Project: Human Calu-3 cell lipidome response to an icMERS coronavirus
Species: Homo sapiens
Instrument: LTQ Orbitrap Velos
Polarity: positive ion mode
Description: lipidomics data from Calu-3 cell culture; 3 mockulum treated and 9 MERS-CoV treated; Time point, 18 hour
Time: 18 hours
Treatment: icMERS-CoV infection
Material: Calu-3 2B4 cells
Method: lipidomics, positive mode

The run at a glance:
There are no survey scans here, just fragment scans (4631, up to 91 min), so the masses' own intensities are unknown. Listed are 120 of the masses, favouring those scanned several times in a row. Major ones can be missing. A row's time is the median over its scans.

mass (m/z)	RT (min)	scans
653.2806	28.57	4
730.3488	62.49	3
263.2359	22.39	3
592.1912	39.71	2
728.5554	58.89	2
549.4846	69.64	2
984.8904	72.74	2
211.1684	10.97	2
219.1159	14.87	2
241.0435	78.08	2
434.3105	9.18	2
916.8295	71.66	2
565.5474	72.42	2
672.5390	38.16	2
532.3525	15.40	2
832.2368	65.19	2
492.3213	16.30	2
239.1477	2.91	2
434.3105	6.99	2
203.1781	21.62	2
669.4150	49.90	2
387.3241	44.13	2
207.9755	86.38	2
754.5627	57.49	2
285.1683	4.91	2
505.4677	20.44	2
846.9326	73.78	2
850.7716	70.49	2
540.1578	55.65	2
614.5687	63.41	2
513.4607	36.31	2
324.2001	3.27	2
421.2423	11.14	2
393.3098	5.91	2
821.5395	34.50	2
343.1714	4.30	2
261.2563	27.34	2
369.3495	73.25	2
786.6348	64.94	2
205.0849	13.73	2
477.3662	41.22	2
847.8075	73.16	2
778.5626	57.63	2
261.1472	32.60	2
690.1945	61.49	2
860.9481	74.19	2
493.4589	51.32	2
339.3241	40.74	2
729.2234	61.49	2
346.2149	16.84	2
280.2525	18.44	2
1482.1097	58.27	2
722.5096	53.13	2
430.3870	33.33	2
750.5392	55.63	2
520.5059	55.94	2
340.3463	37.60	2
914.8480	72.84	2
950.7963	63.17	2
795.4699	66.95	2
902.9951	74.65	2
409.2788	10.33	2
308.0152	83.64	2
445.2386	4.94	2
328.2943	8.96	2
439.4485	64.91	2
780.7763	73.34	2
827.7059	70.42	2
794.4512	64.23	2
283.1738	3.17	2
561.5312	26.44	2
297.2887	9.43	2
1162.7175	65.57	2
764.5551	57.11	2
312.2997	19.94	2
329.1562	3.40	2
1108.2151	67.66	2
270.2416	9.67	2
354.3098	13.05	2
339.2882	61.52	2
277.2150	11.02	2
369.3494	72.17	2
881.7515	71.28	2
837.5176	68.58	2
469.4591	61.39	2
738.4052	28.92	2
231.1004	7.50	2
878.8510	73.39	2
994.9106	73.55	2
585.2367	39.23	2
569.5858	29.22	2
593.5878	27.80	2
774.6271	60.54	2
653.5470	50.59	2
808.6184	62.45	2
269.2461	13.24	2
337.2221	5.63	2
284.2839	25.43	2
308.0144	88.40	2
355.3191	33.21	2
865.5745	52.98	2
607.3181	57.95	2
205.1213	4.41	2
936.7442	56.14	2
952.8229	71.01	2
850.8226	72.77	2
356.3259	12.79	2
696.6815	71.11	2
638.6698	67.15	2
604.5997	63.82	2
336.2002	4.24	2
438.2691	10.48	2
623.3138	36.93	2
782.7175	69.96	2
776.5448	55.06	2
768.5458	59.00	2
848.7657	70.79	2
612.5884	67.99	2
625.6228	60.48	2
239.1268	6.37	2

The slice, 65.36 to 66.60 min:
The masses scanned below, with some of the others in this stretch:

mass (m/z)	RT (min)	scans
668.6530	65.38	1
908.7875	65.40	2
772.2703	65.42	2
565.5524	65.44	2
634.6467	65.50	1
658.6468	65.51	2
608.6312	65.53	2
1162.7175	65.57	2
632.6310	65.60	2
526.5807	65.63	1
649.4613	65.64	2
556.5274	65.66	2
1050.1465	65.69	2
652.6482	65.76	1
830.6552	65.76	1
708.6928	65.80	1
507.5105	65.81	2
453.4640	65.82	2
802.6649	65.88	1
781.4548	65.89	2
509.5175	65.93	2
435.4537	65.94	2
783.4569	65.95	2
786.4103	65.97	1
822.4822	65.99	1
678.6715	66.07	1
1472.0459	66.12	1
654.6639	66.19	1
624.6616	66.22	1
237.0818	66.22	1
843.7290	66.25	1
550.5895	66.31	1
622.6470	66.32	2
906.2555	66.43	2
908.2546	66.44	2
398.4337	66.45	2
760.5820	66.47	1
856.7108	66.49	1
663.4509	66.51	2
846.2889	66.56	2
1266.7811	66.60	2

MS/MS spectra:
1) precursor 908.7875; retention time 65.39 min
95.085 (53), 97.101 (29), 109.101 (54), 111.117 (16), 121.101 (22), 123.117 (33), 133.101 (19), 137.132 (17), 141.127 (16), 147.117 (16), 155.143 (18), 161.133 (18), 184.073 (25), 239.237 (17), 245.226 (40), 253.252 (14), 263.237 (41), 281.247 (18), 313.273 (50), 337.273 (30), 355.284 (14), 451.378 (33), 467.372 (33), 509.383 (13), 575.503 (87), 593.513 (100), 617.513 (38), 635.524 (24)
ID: Peaks explained: 593.513 C37H69O5+, 575.503 C37H67O4+. Ion formula probably C55H106NO8+.

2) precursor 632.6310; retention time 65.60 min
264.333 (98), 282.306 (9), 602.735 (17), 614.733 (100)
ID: Ion formula probably C42H82NO2+. A better scan would help confirm this. Some main peaks are unassigned, so the spectrum may be mixed.

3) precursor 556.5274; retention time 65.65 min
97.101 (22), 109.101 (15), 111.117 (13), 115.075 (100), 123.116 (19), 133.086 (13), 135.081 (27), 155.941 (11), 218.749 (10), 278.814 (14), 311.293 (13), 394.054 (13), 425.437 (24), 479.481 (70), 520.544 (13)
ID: Fragment formulas: 479.481 C32H63O2+, 115.075 C6H11O2+. Ion formula probably C34H70NO4+. Confidence 0.83.

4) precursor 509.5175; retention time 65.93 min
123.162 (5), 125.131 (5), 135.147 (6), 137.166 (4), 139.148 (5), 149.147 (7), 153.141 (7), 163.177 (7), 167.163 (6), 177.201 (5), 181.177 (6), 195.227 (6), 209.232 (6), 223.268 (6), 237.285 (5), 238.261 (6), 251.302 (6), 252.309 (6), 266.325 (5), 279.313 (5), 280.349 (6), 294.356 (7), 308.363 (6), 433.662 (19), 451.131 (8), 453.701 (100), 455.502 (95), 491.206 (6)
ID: Likely inorganic or metal-containing ion. A better scan would help confirm this. Confidence 0.78.

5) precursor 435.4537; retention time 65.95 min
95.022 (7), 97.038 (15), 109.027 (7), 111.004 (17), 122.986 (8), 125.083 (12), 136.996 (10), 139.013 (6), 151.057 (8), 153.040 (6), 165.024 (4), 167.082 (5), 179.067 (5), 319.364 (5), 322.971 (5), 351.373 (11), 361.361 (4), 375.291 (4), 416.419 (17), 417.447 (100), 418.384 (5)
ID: Ion formula probably C30H59O+. Confidence 0.55.
Candidates for C30H58O [M+H]+, with the chance of each: triaconta-21,24-dien-11-ol, CCCCCC=CCC=CCCCCCCCCCC(O)CCCCCCCCCC: 0.08; triaconta-21,24-dien-13-ol, CCCCCC=CCC=CCCCCCCCC(O)CCCCCCCCCCCC: 0.08; not listed: 0.84

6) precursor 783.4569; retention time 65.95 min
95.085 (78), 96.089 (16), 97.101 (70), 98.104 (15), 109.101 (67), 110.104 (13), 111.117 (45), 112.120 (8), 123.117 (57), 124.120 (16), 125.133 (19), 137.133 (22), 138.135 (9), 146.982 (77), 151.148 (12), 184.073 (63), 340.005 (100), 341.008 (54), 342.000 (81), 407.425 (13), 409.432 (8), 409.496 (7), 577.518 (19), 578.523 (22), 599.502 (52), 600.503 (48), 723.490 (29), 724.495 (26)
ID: Fragments with one fitting formula: 123.117 C9H15+, 111.117 C8H15+, 109.101 C8H13+, 97.101 C7H13+, 95.085 C7H11+. No confident formula. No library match.

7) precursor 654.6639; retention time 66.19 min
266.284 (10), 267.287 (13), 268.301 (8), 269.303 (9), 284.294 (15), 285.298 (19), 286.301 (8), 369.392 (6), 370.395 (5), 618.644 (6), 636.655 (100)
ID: Losses from the precursor: H2O to 636.655. Ion formula probably C42H86NO3+. The selected precursor is its M+2 isotope peak.

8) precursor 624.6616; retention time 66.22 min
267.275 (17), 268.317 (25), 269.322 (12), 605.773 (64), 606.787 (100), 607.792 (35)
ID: Likely inorganic or metal-containing ion. Confidence 0.65.

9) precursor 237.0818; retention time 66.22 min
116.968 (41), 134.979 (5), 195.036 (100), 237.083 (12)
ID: Likely inorganic or metal-containing ion. Confidence 0.93.

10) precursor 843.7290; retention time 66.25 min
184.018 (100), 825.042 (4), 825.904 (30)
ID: Ion formula probably C49H100N2O6P+. A better scan would help confirm this.

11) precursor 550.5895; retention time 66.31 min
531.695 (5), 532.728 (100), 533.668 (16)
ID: Ion formula C37H76NO+; adduct and structure open. A better scan would help confirm this.

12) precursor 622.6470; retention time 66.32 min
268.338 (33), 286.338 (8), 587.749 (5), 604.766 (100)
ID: Ion formula C41H84NO2+; adduct and structure open. A better scan would help confirm this. Some main peaks are unassigned, so the spectrum may be mixed.

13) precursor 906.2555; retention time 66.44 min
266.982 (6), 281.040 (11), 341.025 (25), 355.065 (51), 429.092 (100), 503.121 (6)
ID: Likely siloxane background ion. A better scan would help confirm this. Confidence 0.93.

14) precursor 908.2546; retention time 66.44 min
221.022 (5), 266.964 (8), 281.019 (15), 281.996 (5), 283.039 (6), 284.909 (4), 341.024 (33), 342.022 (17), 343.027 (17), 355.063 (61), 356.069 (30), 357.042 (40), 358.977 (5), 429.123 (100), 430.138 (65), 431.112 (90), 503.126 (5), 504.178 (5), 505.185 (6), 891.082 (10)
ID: Likely siloxane background ion. A better scan would help confirm this. Confidence 0.93.

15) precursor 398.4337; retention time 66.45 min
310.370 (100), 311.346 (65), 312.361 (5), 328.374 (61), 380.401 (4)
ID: Ion formula C26H56NO+; adduct and structure open. A better scan would help confirm this. Some main peaks are unassigned, so the spectrum may be mixed.

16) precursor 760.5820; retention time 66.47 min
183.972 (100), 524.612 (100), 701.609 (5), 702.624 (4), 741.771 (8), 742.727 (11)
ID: Ion formula probably C42H83NO8P+. A better scan would help confirm this.

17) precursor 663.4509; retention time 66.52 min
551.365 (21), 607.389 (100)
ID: Losses from the precursor: C4H8 to 607.389. Peaks explained: 607.389 C38H56O4P+, 551.365 C35H52O3P+. Ion formula probably C42H64O4P+. Confidence 0.62. Likely class: Organic phosphoric acids and derivatives.
Candidates for C42H63O4P [M+H]+, with the chance of each: Tris(2,4-di-tert-butylphenyl)phosphate, CC(C)(C)c1ccc(OP(=O)(Oc2ccc(C(C)(C)C)cc2C(C)(C)C)Oc2ccc(C(C)(C)C)cc2C(C)(C)C)c(C(C)(C)C)c1: 0.11; not listed: 0.89

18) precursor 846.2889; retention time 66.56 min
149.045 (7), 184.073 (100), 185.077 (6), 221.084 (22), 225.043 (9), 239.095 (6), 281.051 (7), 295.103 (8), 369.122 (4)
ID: Likely siloxane background ion. A better scan would help confirm this. Confidence 0.93.

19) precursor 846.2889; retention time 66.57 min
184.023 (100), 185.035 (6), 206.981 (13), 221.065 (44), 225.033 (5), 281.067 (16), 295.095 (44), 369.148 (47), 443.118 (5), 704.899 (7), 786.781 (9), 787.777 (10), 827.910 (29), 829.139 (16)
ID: Likely siloxane background ion. A better scan would help confirm this. Confidence 0.93.

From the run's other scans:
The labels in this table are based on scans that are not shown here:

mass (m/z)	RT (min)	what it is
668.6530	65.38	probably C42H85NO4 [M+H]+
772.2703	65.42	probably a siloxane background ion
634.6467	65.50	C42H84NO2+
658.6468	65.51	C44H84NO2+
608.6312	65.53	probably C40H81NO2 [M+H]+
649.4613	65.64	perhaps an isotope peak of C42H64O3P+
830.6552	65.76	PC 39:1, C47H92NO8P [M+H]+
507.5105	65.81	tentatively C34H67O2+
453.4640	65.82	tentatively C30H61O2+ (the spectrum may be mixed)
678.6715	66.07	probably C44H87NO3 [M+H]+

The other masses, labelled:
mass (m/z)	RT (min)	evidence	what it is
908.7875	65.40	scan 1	tentatively C55H106NO8+
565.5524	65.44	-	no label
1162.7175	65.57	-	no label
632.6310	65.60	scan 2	tentatively C42H82NO2+ (the spectrum may be mixed)
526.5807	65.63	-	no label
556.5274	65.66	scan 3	tentatively C34H70NO4+
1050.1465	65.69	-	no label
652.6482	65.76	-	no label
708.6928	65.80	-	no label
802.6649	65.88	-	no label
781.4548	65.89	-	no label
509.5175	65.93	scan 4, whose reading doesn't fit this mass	no label
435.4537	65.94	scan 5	tentatively C30H59O+
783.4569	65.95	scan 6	no label
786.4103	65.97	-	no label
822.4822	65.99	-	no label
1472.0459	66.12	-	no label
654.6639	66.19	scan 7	perhaps an isotope peak of C42H86NO3+
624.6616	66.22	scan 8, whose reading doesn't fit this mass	no label
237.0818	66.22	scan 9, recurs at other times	probably an inorganic or metal-containing ion (perhaps background, or a peak's tail)
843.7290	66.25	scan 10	tentatively C49H100N2O6P+
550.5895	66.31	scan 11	probably C37H76NO+
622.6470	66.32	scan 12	probably C41H84NO2+ (the spectrum may be mixed)
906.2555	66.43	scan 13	probably a siloxane background ion
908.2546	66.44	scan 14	probably a siloxane background ion
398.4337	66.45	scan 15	probably C26H56NO+ (the spectrum may be mixed)
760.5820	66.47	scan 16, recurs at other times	tentatively C42H83NO8P+ (perhaps background, or a peak's tail)
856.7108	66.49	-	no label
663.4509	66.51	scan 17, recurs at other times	tentatively C42H64O4P+ (perhaps background, or a peak's tail)
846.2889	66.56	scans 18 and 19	probably a siloxane background ion
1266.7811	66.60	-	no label